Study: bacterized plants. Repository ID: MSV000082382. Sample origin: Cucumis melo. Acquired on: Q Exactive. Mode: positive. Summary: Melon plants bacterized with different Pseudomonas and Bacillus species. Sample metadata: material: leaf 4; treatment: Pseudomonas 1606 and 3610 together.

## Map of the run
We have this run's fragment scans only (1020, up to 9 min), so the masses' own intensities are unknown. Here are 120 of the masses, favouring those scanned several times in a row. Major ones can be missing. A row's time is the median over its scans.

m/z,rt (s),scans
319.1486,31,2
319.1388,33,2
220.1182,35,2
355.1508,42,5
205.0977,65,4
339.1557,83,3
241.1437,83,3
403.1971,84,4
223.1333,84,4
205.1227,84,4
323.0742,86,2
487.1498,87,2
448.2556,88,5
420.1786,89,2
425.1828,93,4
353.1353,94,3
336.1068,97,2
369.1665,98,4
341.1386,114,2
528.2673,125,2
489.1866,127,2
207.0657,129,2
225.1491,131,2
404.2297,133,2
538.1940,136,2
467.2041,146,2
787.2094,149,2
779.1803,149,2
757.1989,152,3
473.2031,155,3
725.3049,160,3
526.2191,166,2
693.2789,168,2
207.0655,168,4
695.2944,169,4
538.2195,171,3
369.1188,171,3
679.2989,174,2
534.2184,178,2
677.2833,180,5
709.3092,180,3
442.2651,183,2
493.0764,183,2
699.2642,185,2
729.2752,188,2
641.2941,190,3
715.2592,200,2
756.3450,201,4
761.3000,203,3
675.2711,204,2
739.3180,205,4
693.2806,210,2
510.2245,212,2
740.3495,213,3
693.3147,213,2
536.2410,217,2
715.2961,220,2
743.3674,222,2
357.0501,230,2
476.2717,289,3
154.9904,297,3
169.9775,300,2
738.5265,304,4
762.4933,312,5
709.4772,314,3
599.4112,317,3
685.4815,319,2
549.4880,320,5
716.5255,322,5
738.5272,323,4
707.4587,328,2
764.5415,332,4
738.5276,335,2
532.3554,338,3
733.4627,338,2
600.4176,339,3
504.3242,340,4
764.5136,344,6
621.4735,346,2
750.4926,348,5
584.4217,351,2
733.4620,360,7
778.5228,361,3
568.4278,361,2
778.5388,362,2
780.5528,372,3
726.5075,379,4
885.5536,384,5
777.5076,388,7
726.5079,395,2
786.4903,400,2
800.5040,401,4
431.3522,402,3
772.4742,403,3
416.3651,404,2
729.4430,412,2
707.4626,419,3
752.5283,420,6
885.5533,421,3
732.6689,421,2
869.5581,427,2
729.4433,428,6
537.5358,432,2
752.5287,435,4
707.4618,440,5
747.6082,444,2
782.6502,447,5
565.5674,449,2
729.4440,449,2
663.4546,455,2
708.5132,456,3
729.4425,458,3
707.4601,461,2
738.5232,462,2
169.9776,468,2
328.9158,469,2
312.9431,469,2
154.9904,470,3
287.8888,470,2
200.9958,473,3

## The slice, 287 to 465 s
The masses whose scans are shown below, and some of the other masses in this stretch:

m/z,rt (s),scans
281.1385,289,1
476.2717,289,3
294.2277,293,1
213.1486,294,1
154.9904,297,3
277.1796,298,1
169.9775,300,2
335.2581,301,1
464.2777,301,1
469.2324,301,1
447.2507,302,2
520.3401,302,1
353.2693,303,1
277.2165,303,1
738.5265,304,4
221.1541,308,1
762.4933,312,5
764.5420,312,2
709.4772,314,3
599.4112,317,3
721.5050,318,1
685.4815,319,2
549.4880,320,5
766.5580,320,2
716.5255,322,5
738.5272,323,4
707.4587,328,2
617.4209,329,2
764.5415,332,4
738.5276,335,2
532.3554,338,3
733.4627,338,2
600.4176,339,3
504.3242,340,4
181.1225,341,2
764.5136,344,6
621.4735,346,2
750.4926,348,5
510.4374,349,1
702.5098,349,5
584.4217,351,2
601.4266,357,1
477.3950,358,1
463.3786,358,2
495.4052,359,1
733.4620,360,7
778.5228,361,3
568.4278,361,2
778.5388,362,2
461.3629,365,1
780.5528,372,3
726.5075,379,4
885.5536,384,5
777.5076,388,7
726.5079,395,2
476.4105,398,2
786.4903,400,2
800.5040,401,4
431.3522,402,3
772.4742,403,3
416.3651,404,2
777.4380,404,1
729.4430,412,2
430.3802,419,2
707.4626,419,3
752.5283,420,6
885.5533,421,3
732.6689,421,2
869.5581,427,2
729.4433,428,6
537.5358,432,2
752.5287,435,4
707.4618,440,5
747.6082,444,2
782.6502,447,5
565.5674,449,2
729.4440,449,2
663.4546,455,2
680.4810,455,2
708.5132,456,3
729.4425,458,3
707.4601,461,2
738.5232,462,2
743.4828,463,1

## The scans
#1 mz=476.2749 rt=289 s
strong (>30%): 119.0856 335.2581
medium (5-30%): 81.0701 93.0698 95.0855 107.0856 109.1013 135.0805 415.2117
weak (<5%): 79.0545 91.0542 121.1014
The ion is C23H43NO7P+. Class: Glycerophospholipids.
Peaks: m/z 81.0701 C6H9+; m/z 91.0542 C7H7+; m/z 93.0698 C7H9+; m/z 95.0855 C7H11+; m/z 107.0856 C8H11+; m/z 109.1013 C8H13+; m/z 119.0856 C9H11+; m/z 121.1014 C9H13+; m/z 135.0805 C9H11O+; m/z 335.2581 C21H35O3+ (loss of C2H8NO4P)

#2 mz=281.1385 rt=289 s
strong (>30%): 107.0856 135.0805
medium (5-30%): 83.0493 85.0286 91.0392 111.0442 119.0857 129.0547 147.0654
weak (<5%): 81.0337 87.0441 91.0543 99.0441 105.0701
The ion is C15H21O5+.
Peaks: m/z 81.0337 C5H5O+; m/z 83.0493 C5H7O+ (loss of C10H14O4); m/z 85.0286 C4H5O2+ (loss of C11H16O3); m/z 91.0392 C3H7O3+ (loss of C12H14O2); m/z 107.0856 C8H11+ (loss of C7H10O5); m/z 111.0442 C6H7O2+ (loss of C9H14O3); m/z 119.0857 C9H11+ (loss of C6H10O5); m/z 129.0547 C6H9O3+ (loss of C9H12O2); m/z 135.0805 C9H11O+ (loss of C6H10O4); m/z 147.0654 C6H11O4+ (loss of C9H10O)
Structure candidates for C15H22O6 [M+H-H2O]+, most likely first: Cc1ccc(C2OC(CO)C(O)C(C(O)CO)O2)cc1C, p=0.09; Cc1ccc(C2OCC(O)C(C(O)C(O)CO)O2)c(C)c1, p=0.05; none of these, p=0.86

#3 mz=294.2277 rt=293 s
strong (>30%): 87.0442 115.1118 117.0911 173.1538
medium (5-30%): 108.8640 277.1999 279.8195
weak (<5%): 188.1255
Likely formula C14H28O5 ([M+NH4]+, ion C14H32NO5+).
Peaks: m/z 87.0442 C4H7O2+; m/z 115.1118 C7H15O+ (loss of C7H17NO4); m/z 117.0911 C6H13O2+ (loss of C8H19NO3); m/z 173.1538 C10H21O2+ (loss of C4H11NO3)
Structure candidates for C14H28O5 [M+NH4]+, most likely first: 2-[2-(2-butoxypropoxy)propoxy]propyl formate, CCCCOC(C)COC(C)COC(C)COC=O, p=0.09; CCCCOCC(C)OCC(C)OCC(C)OC=O (in silico), p=0.07; CCCCOCCCOCCCOCCCOC=O (in silico), p=0.03; 2-[2-(2-butan-2-yloxypropoxy)propoxy]propyl formate, CCC(C)OC(C)COC(C)COC(C)COC=O, p=0.03; none of these, p=0.78

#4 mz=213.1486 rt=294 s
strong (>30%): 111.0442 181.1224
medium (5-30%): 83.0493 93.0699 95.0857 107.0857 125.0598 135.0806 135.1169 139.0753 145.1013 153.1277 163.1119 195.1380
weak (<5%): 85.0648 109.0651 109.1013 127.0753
Likely formula C12H20O3 ([M+H]+, ion C12H21O3+).
Peaks: m/z 83.0493 C5H7O+ (loss of C7H14O2); m/z 93.0699 C7H9+ (loss of C5H12O3); m/z 95.0857 C7H11+ (loss of C5H10O3); m/z 107.0857 C8H11+ (loss of C4H10O3); m/z 109.0651 C7H9O+ (loss of C5H12O2); m/z 111.0442 C6H7O2+ (loss of C6H14O); m/z 125.0598 C7H9O2+ (loss of C5H12O); m/z 135.0806 C9H11O+; m/z 135.1169 C10H15+ (loss of C2H6O3); m/z 139.0753 C8H11O2+ (loss of C4H10O); m/z 145.1013 C11H13+; m/z 153.1277 C10H17O+ (loss of C2H4O2); m/z 163.1119 C11H15O+; m/z 181.1224 C11H17O2+ (loss of CH4O); m/z 195.1380 C12H19O2+ (loss of H2O)

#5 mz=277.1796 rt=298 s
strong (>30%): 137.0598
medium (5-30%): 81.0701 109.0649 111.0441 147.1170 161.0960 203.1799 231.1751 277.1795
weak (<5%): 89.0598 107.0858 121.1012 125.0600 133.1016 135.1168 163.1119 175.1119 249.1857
The ion is C17H25O3+.
Peaks: m/z 81.0701 C6H9+ (loss of C11H16O3); m/z 109.0649 C7H9O+ (loss of C10H16O2); m/z 111.0441 C6H7O2+ (loss of C11H18O); m/z 137.0598 C8H9O2+ (loss of C9H16O); m/z 147.1170 C11H15+ (loss of C6H10O3); m/z 161.0960 C11H13O+ (loss of C6H12O2); m/z 203.1799 C15H23+ (loss of C2H2O3); m/z 231.1751 C16H23O+ (loss of CH2O2); m/z 277.1795 C17H25O3+ (precursor)

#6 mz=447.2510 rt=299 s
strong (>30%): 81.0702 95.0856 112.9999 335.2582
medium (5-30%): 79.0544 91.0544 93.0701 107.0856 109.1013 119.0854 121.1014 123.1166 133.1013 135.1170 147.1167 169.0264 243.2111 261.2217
Likely formula C22H39O7P ([M+H]+, ion C22H40O7P+).
Peaks: m/z 79.0544 C6H7+; m/z 81.0702 C6H9+; m/z 91.0544 C7H7+; m/z 93.0701 C7H9+; m/z 95.0856 C7H11+; m/z 107.0856 C8H11+; m/z 109.1013 C8H13+; m/z 112.9999 CH6O4P+; m/z 119.0854 C9H11+; m/z 121.1014 C9H13+; m/z 123.1166 C9H15+; m/z 133.1013 C10H13+; m/z 135.1170 C10H15+; m/z 147.1167 C11H15+; m/z 169.0264 C4H10O5P+; m/z 243.2111 C18H27+; m/z 261.2217 C18H29O+ (loss of C4H11O6P); m/z 335.2582 C21H35O3+ (loss of CH5O4P)
Structure candidates for C22H39O7P [M+H]+, most likely first: CCC=CCC=CCC=CCCCCCCCC(=O)OCC(O)COP(=O)(O)OC (in silico), p=0.11; CCC=CCC=CCC=CCCCCCCCC(=O)OC(CO)COP(=O)(O)OC (in silico), p=0.04; none of these, p=0.85

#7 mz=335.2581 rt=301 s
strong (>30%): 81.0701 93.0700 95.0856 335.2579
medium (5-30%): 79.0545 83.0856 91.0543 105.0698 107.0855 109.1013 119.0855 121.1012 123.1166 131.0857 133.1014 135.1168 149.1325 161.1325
The ion is C21H35O3+. May be an in-source fragment.
Peaks: m/z 79.0545 C6H7+; m/z 81.0701 C6H9+; m/z 83.0856 C6H11+; m/z 91.0543 C7H7+; m/z 93.0700 C7H9+; m/z 95.0856 C7H11+; m/z 105.0698 C8H9+; m/z 107.0855 C8H11+; m/z 109.1013 C8H13+; m/z 119.0855 C9H11+; m/z 121.1012 C9H13+; m/z 123.1166 C9H15+; m/z 131.0857 C10H11+; m/z 133.1014 C10H13+; m/z 135.1168 C10H15+; m/z 149.1325 C11H17+ (loss of C10H18O3); m/z 161.1325 C12H17+ (loss of C9H18O3); m/z 335.2579 C21H35O3+ (precursor)

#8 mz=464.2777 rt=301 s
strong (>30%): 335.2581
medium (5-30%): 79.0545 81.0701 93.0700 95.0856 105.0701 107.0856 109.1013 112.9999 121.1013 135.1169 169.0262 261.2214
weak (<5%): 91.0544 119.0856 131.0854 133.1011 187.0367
Appears at about the same time as scan 6, and together they fit one molecule, C22H39O7P, as [M+H]+ there and [M+NH4]+ here. That would make the ion C22H43NO7P+.
Peaks: m/z 79.0545 C6H7+; m/z 81.0701 C6H9+; m/z 91.0544 C7H7+; m/z 93.0700 C7H9+; m/z 95.0856 C7H11+; m/z 105.0701 C8H9+; m/z 107.0856 C8H11+; m/z 109.1013 C8H13+; m/z 112.9999 CH6O4P+; m/z 119.0856 C9H11+; m/z 121.1013 C9H13+; m/z 135.1169 C10H15+; m/z 169.0262 C4H10O5P+; m/z 261.2214 C18H29O+; m/z 335.2581 C21H35O3+

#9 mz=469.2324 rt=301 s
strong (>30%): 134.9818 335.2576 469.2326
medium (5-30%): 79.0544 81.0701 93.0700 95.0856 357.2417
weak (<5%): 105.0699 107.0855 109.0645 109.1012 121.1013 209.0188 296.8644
Elutes with scan 6, and the two masses fit one molecule, C22H39O7P, as [M+H]+ there and [M+Na]+ here. So this ion is probably C22H39NaO7P+.
Peaks: m/z 79.0544 C6H7+; m/z 81.0701 C6H9+; m/z 93.0700 C7H9+; m/z 95.0856 C7H11+; m/z 134.9818 CH5NaO4P+; m/z 335.2576 C21H35O3+ (loss of CH4NaO4P); m/z 469.2326 C22H39NaO7P+ (precursor)

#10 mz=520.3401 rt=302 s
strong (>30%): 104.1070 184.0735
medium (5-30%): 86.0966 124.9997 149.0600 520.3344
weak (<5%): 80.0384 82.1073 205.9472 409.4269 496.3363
Level 3: LPC 18:2 | C26H50NO7P | [M+H]+.
Peaks: m/z 86.0966 C5H12N+; m/z 104.1070 C5H14NO+; m/z 124.9997 C2H6O4P+; m/z 149.0600 C9H9O2+; m/z 184.0735 C5H15NO4P+; m/z 520.3344 C26H51NO7P+ (precursor)

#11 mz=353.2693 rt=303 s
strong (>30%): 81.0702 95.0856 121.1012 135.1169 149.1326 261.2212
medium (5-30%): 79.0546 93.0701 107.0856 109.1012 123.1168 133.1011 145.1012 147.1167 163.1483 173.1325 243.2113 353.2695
A weak lead: MG 18:3, C21H36O4, [M+H]+.
Peaks: m/z 79.0546 C6H7+; m/z 81.0702 C6H9+; m/z 93.0701 C7H9+; m/z 95.0856 C7H11+; m/z 107.0856 C8H11+; m/z 109.1012 C8H13+; m/z 121.1012 C9H13+; m/z 123.1168 C9H15+; m/z 133.1011 C10H13+; m/z 135.1169 C10H15+; m/z 145.1012 C11H13+; m/z 147.1167 C11H15+; m/z 149.1326 C11H17+; m/z 163.1483 C12H19+ (loss of C9H18O4); m/z 173.1325 C13H17+; m/z 243.2113 C18H27+; m/z 261.2212 C18H29O+ (loss of C3H8O3); m/z 353.2695 C21H37O4+ (precursor)

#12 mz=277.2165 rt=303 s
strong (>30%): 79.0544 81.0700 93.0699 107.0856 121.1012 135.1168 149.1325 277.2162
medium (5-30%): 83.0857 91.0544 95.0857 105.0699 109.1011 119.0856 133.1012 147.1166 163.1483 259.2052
The ion is C18H29O2+.
Peaks: m/z 79.0544 C6H7+ (loss of C12H22O2); m/z 81.0700 C6H9+ (loss of C12H20O2); m/z 83.0857 C6H11+ (loss of C12H18O2); m/z 91.0544 C7H7+ (loss of C11H22O2); m/z 93.0699 C7H9+ (loss of C11H20O2); m/z 95.0857 C7H11+ (loss of C11H18O2); m/z 105.0699 C8H9+ (loss of C10H20O2); m/z 107.0856 C8H11+ (loss of C10H18O2); m/z 109.1011 C8H13+ (loss of C10H16O2); m/z 119.0856 C9H11+ (loss of C9H18O2); m/z 121.1012 C9H13+ (loss of C9H16O2); m/z 133.1012 C10H13+ (loss of C8H16O2); m/z 135.1168 C10H15+ (loss of C8H14O2); m/z 147.1166 C11H15+ (loss of C7H14O2); m/z 149.1325 C11H17+ (loss of C7H12O2); m/z 163.1483 C12H19+ (loss of C6H10O2); m/z 259.2052 C18H27O+ (loss of H2O); m/z 277.2162 C18H29O2+ (precursor)

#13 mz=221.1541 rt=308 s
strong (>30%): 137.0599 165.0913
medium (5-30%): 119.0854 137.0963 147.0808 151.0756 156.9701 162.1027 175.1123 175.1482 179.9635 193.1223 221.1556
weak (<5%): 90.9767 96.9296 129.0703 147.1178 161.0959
The ion is C14H21O2+.
Peaks: m/z 119.0854 C9H11+ (loss of C5H10O2); m/z 137.0599 C8H9O2+ (loss of C6H12); m/z 137.0963 C9H13O+ (loss of C5H8O); m/z 147.0808 C10H11O+ (loss of C4H10O); m/z 147.1178 C11H15+ (loss of C3H6O2); m/z 151.0756 C9H11O2+ (loss of C5H10); m/z 161.0959 C11H13O+ (loss of C3H8O); m/z 165.0913 C10H13O2+ (loss of C4H8); m/z 175.1123 C12H15O+ (loss of C2H6O); m/z 175.1482 C13H19+ (loss of CH2O2); m/z 193.1223 C12H17O2+ (loss of C2H4); m/z 221.1556 C14H21O2+ (precursor)

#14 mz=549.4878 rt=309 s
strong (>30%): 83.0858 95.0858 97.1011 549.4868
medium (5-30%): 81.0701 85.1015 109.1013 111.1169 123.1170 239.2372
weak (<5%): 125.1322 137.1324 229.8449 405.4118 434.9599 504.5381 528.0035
The ion is C35H65O4+.
Peaks: m/z 81.0701 C6H9+; m/z 83.0858 C6H11+; m/z 85.1015 C6H13+; m/z 95.0858 C7H11+; m/z 97.1011 C7H13+; m/z 109.1013 C8H13+; m/z 111.1169 C8H15+; m/z 123.1170 C9H15+; m/z 125.1322 C9H17+; m/z 137.1324 C10H17+; m/z 239.2372 C16H31O+; m/z 549.4868 C35H65O4+ (precursor)

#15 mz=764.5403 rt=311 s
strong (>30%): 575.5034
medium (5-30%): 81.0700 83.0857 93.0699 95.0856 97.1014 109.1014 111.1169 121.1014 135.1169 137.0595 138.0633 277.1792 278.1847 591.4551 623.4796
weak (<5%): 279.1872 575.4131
Likely formula C40H75O10P ([M+NH4]+, ion C40H79NO10P+). Class: Glycerophospholipids.
Peaks: m/z 81.0700 C6H9+; m/z 83.0857 C6H11+; m/z 93.0699 C7H9+; m/z 95.0856 C7H11+; m/z 97.1014 C7H13+; m/z 109.1014 C8H13+; m/z 111.1169 C8H15+; m/z 121.1014 C9H13+; m/z 135.1169 C10H15+; m/z 137.0595 C8H9O2+; m/z 277.1792 C17H25O3+; m/z 575.5034 C37H67O4+; m/z 623.4796 C37H68O5P+

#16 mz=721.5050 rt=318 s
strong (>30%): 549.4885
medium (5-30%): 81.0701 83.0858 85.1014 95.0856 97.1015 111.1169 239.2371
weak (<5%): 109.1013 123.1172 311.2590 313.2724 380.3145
Likely formula C38H73O10P ([M+H]+, ion C38H74O10P+). Class: Glycerophospholipids.
Peaks: m/z 81.0701 C6H9+; m/z 83.0858 C6H11+; m/z 85.1014 C6H13+; m/z 95.0856 C7H11+; m/z 97.1015 C7H13+; m/z 109.1013 C8H13+; m/z 111.1169 C8H15+; m/z 239.2371 C16H31O+; m/z 549.4885 C35H65O4+ (loss of C3H9O6P)

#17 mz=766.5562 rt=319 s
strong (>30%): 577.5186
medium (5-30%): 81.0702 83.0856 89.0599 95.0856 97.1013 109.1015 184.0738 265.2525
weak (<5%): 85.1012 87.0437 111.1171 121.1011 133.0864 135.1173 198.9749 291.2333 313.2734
Likely formula C40H77O10P ([M+NH4]+, ion C40H81NO10P+). Class: Glycerophospholipids.
Peaks: m/z 81.0702 C6H9+; m/z 83.0856 C6H11+; m/z 95.0856 C7H11+; m/z 97.1013 C7H13+; m/z 109.1015 C8H13+; m/z 184.0738 C5H15NO4P+; m/z 265.2525 C18H33O+; m/z 577.5186 C37H69O4+

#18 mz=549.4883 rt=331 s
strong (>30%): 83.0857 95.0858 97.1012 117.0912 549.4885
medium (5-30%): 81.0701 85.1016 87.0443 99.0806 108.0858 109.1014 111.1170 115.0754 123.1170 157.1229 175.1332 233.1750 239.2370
Tentative composition C35H65O4+. Class: Glycerolipids.
Peaks: m/z 81.0701 C6H9+; m/z 83.0857 C6H11+; m/z 85.1016 C6H13+; m/z 87.0443 C4H7O2+; m/z 95.0858 C7H11+; m/z 97.1012 C7H13+; m/z 99.0806 C6H11O+; m/z 109.1014 C8H13+; m/z 111.1170 C8H15+; m/z 115.0754 C6H11O2+; m/z 117.0912 C6H13O2+; m/z 123.1170 C9H15+; m/z 157.1229 C9H17O2+; m/z 175.1332 C9H19O3+; m/z 233.1750 C12H25O4+; m/z 239.2370 C16H31O+; m/z 549.4885 C35H65O4+ (precursor)

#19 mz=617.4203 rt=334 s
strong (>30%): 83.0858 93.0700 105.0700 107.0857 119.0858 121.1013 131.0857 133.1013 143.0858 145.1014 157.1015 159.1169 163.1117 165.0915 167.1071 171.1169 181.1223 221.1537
Level 3: related to the [M+H]+ ion of Antheraxanthin, CC(C=CC=C(C)C=CC1=C(C)CC(O)CC1(C)C)=CC=CC=C(C)C=CC=C(C)C=CC12OC1(C)CC(O)CC2(C)C, with +O2 (+31.9898 Da). 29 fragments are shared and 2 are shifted. That gives C40H56O5 ([M+H]+). Treat the relationship as a lead only.
Peaks: m/z 93.0700 C7H9+; m/z 105.0700 C8H9+; m/z 107.0857 C8H11+; m/z 119.0858 C9H11+; m/z 121.1013 C9H13+; m/z 131.0857 C10H11+; m/z 133.1013 C10H13+; m/z 143.0858 C11H11+; m/z 145.1014 C11H13+; m/z 157.1015 C12H13+; m/z 159.1169 C12H15+; m/z 163.1117 C11H15O+; m/z 165.0915 C10H13O2+; m/z 167.1071 C10H15O2+; m/z 171.1169 C13H15+; m/z 221.1537 C14H21O2+

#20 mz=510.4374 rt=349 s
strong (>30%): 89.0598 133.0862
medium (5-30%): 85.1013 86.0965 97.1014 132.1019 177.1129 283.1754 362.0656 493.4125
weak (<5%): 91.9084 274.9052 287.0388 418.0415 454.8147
Likely formula C27H56O7 ([M+NH4]+, ion C27H60NO7+). Class: Organooxygen compounds.
Peaks: m/z 85.1013 C6H13+; m/z 97.1014 C7H13+; m/z 283.1754 C12H27O7+; m/z 493.4125 C27H57O7+ (loss of NH3)
Structure candidates for C27H56O7 [M+NH4]+, most likely first: CCCCCCCCCCCCCCCOCCOCCOCCOCCOCCOCCO, p=0.50; none of these, p=0.50

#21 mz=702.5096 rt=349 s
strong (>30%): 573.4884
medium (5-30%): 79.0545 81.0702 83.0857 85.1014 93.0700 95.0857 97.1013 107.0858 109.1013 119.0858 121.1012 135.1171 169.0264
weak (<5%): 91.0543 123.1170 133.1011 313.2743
The ion is C38H73NO8P+.
Peaks: m/z 79.0545 C6H7+; m/z 81.0702 C6H9+; m/z 83.0857 C6H11+; m/z 85.1014 C6H13+; m/z 91.0543 C7H7+; m/z 93.0700 C7H9+; m/z 95.0857 C7H11+; m/z 97.1013 C7H13+; m/z 107.0858 C8H11+; m/z 109.1013 C8H13+; m/z 119.0858 C9H11+; m/z 121.1012 C9H13+; m/z 123.1170 C9H15+; m/z 135.1171 C10H15+; m/z 169.0264 C4H10O5P+; m/z 313.2743 C19H37O3+; m/z 573.4884 C37H65O4+

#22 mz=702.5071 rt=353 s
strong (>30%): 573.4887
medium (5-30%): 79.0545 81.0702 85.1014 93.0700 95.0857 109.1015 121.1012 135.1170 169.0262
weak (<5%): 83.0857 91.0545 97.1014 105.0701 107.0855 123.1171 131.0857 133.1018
The ion is C38H73NO8P+. Class: Glycerophospholipids.
Peaks: m/z 79.0545 C6H7+; m/z 81.0702 C6H9+; m/z 83.0857 C6H11+; m/z 85.1014 C6H13+; m/z 93.0700 C7H9+; m/z 95.0857 C7H11+; m/z 105.0701 C8H9+; m/z 107.0855 C8H11+; m/z 109.1015 C8H13+; m/z 121.1012 C9H13+; m/z 135.1170 C10H15+; m/z 169.0262 C4H10O5P+; m/z 573.4887 C37H65O4+

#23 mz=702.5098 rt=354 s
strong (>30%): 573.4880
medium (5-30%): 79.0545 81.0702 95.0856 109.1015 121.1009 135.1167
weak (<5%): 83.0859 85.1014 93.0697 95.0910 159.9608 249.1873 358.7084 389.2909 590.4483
The ion is C38H73NO8P+. Class: Glycerophospholipids.
Peaks: m/z 79.0545 C6H7+; m/z 81.0702 C6H9+; m/z 83.0859 C6H11+; m/z 93.0697 C7H9+; m/z 95.0856 C7H11+; m/z 109.1015 C8H13+; m/z 121.1009 C9H13+; m/z 135.1167 C10H15+; m/z 573.4880 C37H65O4+

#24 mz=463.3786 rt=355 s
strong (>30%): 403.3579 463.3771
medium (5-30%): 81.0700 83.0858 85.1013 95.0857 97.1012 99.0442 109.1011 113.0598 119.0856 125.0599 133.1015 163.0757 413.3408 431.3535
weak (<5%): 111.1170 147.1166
The ion is C29H51O4+.
Peaks: m/z 81.0700 C6H9+; m/z 83.0858 C6H11+; m/z 85.1013 C6H13+; m/z 95.0857 C7H11+; m/z 97.1012 C7H13+; m/z 99.0442 C5H7O2+; m/z 109.1011 C8H13+; m/z 111.1170 C8H15+; m/z 113.0598 C6H9O2+; m/z 119.0856 C9H11+; m/z 125.0599 C7H9O2+; m/z 133.1015 C10H13+; m/z 147.1166 C11H15+; m/z 163.0757 C10H11O2+; m/z 403.3579 C27H47O2+ (loss of C2H4O2); m/z 413.3408 C28H45O2+; m/z 431.3535 C28H47O3+ (loss of CH4O); m/z 463.3771 C29H51O4+ (precursor)

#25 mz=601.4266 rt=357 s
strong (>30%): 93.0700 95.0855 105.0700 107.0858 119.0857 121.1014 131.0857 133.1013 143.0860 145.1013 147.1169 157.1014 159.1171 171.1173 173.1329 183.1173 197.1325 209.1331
The ion is C40H57O4+. Class: Prenol lipids.
Peaks: m/z 93.0700 C7H9+; m/z 95.0855 C7H11+; m/z 105.0700 C8H9+; m/z 107.0858 C8H11+; m/z 119.0857 C9H11+; m/z 121.1014 C9H13+; m/z 131.0857 C10H11+; m/z 133.1013 C10H13+; m/z 143.0860 C11H11+; m/z 145.1013 C11H13+; m/z 147.1169 C11H15+; m/z 157.1014 C12H13+; m/z 159.1171 C12H15+; m/z 171.1173 C13H15+; m/z 173.1329 C13H17+; m/z 183.1173 C14H15+; m/z 197.1325 C15H17+; m/z 209.1331 C16H17+

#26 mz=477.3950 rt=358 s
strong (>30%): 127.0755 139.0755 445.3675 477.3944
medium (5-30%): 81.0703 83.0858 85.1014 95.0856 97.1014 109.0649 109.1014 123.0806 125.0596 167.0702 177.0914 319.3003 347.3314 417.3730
The ion is C30H53O4+.
Peaks: m/z 81.0703 C6H9+; m/z 83.0858 C6H11+; m/z 85.1014 C6H13+; m/z 95.0856 C7H11+; m/z 97.1014 C7H13+; m/z 109.0649 C7H9O+; m/z 109.1014 C8H13+; m/z 123.0806 C8H11O+; m/z 125.0596 C7H9O2+; m/z 127.0755 C7H11O2+; m/z 139.0755 C8H11O2+; m/z 167.0702 C9H11O3+; m/z 177.0914 C11H13O2+; m/z 319.3003 C22H39O+ (loss of C8H14O3); m/z 347.3314 C24H43O+ (loss of C6H10O3); m/z 417.3730 C28H49O2+ (loss of C2H4O2); m/z 445.3675 C29H49O3+ (loss of CH4O); m/z 477.3944 C30H53O4+ (precursor)

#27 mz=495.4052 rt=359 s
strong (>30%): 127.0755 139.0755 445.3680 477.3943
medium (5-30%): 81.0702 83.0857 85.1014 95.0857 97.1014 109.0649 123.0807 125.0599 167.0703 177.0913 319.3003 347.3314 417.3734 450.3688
The ion is C30H55O5+.
Peaks: m/z 81.0702 C6H9+; m/z 83.0857 C6H11+; m/z 85.1014 C6H13+; m/z 95.0857 C7H11+; m/z 97.1014 C7H13+; m/z 109.0649 C7H9O+; m/z 123.0807 C8H11O+; m/z 125.0599 C7H9O2+; m/z 127.0755 C7H11O2+; m/z 139.0755 C8H11O2+; m/z 167.0703 C9H11O3+; m/z 177.0913 C11H13O2+; m/z 319.3003 C22H39O+ (loss of C8H16O4); m/z 347.3314 C24H43O+ (loss of C6H12O4); m/z 417.3734 C28H49O2+ (loss of C2H6O3); m/z 445.3680 C29H49O3+; m/z 477.3943 C30H53O4+ (loss of H2O)

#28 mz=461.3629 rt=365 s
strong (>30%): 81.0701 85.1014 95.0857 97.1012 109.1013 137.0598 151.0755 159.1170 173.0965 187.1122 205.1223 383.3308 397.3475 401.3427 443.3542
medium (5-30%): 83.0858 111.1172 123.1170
The ion is C29H49O4+.
Peaks: m/z 81.0701 C6H9+; m/z 83.0858 C6H11+; m/z 85.1014 C6H13+; m/z 95.0857 C7H11+; m/z 97.1012 C7H13+; m/z 109.1013 C8H13+; m/z 111.1172 C8H15+; m/z 123.1170 C9H15+; m/z 137.0598 C8H9O2+; m/z 151.0755 C9H11O2+; m/z 159.1170 C12H15+; m/z 173.0965 C12H13O+; m/z 187.1122 C13H15O+; m/z 205.1223 C13H17O2+; m/z 383.3308 C27H43O+ (loss of C2H6O3); m/z 397.3475 C28H45O+ (loss of CH2O2 + H2O); m/z 401.3427 C27H45O2+ (loss of C2H4O2); m/z 443.3542 C29H47O3+ (loss of H2O)

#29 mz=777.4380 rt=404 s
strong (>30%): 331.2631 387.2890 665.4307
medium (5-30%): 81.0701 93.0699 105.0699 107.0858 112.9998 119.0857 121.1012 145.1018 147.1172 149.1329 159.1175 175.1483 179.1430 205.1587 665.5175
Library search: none. No formula scored well. Fragments with one fitting formula: 159.1175 C12H15+, 149.1329 C11H17+, 147.1172 C11H15+, 145.1018 C11H13+, 121.1012 C9H13+, 119.0857 C9H11+, 107.0858 C8H11+, 105.0699 C8H9+, 93.0699 C7H9+, 81.0701 C6H9+.

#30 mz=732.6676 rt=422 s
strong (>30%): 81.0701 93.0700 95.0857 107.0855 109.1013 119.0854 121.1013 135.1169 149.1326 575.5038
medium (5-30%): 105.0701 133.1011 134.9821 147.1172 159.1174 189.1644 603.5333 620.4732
Likely formula C50H82O2 ([M+NH4]+, ion C50H86NO2+). Class: Prenol lipids.
Peaks: m/z 81.0701 C6H9+; m/z 93.0700 C7H9+; m/z 95.0857 C7H11+; m/z 105.0701 C8H9+; m/z 107.0855 C8H11+; m/z 109.1013 C8H13+; m/z 119.0854 C9H11+; m/z 121.1013 C9H13+; m/z 133.1011 C10H13+; m/z 135.1169 C10H15+; m/z 147.1172 C11H15+; m/z 149.1326 C11H17+; m/z 159.1174 C12H15+; m/z 189.1644 C14H21+

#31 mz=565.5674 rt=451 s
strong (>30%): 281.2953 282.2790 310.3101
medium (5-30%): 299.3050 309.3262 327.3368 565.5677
[M+H]+ of C36H72N2O2; probably N-[2-(hexadecanoylamino)ethyl]octadecanamide, CCCCCCCCCCCCCCCCCC(=O)NCCNC(=O)CCCCCCCCCCCCCCC or a near isomer. Class: Fatty Acyls.
Peaks: m/z 281.2953 C18H37N2+; m/z 282.2790 C18H36NO+; m/z 299.3050 C18H39N2O+; m/z 309.3262 C20H41N2+; m/z 310.3101 C20H40NO+; m/z 327.3368 C20H43N2O+; m/z 565.5677 C36H73N2O2+ (precursor)

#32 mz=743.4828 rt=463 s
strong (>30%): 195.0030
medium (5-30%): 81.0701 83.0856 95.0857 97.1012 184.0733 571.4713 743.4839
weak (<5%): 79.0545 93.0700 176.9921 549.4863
Likely formula C38H73O10P ([M+Na]+, ion C38H73NaO10P+). Class: Glycerophospholipids.
Peaks: m/z 81.0701 C6H9+; m/z 83.0856 C6H11+; m/z 95.0857 C7H11+; m/z 97.1012 C7H13+; m/z 195.0030 C3H9NaO6P+; m/z 743.4839 C38H73NaO10P+ (precursor)

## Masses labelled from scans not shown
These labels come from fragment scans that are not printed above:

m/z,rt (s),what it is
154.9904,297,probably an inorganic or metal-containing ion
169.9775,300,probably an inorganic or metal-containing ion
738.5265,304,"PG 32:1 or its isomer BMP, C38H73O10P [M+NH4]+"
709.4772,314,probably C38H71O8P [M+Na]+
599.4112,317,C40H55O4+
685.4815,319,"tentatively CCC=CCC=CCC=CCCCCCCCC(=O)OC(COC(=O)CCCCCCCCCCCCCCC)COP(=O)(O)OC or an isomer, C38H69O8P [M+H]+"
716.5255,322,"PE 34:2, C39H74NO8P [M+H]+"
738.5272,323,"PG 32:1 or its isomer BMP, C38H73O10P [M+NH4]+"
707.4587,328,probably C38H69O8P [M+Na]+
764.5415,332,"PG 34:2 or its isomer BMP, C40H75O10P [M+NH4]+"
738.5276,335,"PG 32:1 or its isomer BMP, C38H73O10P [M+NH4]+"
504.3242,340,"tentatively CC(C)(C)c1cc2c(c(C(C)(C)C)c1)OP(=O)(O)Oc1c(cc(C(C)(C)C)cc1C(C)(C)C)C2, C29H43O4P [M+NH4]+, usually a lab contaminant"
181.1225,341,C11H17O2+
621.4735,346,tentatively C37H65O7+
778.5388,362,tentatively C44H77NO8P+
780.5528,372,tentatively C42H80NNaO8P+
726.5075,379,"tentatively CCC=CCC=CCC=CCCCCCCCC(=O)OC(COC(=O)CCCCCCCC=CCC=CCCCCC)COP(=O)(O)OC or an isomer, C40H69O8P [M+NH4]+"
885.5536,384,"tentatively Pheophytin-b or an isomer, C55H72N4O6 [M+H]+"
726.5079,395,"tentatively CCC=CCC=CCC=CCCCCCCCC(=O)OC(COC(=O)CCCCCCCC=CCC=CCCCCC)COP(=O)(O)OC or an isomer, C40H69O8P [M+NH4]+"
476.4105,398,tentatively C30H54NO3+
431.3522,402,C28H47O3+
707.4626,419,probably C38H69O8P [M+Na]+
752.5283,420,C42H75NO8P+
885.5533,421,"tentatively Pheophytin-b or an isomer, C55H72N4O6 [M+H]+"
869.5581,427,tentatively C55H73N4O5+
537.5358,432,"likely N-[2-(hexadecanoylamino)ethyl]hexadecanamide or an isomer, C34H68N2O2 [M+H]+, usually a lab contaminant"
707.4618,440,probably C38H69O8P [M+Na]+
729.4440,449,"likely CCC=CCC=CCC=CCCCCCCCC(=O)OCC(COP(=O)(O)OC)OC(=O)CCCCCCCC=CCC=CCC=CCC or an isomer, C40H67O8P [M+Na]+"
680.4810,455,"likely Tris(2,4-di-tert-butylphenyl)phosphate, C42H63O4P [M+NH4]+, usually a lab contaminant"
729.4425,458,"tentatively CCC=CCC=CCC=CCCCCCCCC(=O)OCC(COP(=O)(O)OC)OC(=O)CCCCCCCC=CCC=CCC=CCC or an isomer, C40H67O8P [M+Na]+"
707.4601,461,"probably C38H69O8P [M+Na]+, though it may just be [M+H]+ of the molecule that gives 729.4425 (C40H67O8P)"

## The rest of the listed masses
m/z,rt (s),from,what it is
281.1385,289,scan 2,C15H21O5+
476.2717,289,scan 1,C23H43NO7P+
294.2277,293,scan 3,probably C14H28O5 [M+NH4]+
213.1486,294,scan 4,probably C12H20O3 [M+H]+
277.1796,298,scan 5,C17H25O3+
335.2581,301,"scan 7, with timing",probably [M+H-H2O]+ of the molecule that gives 353.2693 (tentatively MG 18:3)
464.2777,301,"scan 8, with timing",probably [M+NH4]+ of the molecule that gives 447.2507 (C22H39O7P)
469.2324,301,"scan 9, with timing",probably [M+Na]+ of the molecule that gives 447.2507 (C22H39O7P)
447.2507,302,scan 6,probably C22H39O7P [M+H]+
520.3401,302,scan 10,"LPC 18:2, C26H50NO7P [M+H]+"
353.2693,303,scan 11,"tentatively MG 18:3, C21H36O4 [M+H]+"
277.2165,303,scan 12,C18H29O2+
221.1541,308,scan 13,C14H21O2+
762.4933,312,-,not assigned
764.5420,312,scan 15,probably C40H75O10P [M+NH4]+
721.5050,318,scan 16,probably C38H73O10P [M+H]+
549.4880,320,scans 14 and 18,C35H65O4+
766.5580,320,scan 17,probably C40H77O10P [M+NH4]+
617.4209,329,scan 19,probably C40H56O5 [M+H]+
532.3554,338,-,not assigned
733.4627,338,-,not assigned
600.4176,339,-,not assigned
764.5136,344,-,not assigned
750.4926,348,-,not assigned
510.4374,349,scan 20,probably C27H56O7 [M+NH4]+
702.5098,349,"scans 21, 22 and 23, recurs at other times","C38H73NO8P+ (perhaps background, or a peak's tail)"
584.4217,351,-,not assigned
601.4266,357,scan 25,C40H57O4+
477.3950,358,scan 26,C30H53O4+
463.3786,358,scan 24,C29H51O4+
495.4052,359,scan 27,C30H55O5+
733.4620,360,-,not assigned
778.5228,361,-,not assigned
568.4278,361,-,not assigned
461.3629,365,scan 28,C29H49O4+
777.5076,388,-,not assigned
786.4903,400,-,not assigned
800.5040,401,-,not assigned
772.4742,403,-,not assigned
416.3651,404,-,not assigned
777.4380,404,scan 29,not assigned
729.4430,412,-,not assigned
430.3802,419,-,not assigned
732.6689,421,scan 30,probably C50H82O2 [M+NH4]+
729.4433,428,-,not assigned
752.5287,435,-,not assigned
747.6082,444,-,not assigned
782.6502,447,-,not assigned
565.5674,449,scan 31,"likely N-[2-(hexadecanoylamino)ethyl]octadecanamide or an isomer, C36H72N2O2 [M+H]+, usually a lab contaminant"
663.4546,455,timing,"probably [M+H]+ of the molecule that gives 680.4810 (likely Tris(2,4-di-tert-butylphenyl)phosphate), usually a lab contaminant"
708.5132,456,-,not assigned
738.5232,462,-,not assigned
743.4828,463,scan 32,probably C38H73O10P [M+Na]+

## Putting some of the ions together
- At 302 s, 3 masses probably come from one molecule, C22H39O7P: 447.2507 [M+H]+, 469.2324 [M+Na]+ and 464.2777 [M+NH4]+.
- At 303 s, 2 masses probably come from one molecule, tentatively MG 18:3 (C21H36O4): 353.2693 [M+H]+ and 335.2581 [M+H-H2O]+.
- At 455 s, 2 masses probably come from one molecule, likely Tris(2,4-di-tert-butylphenyl)phosphate (C42H63O4P), usually a lab contaminant: 680.4810 [M+NH4]+ and 663.4546 [M+H]+.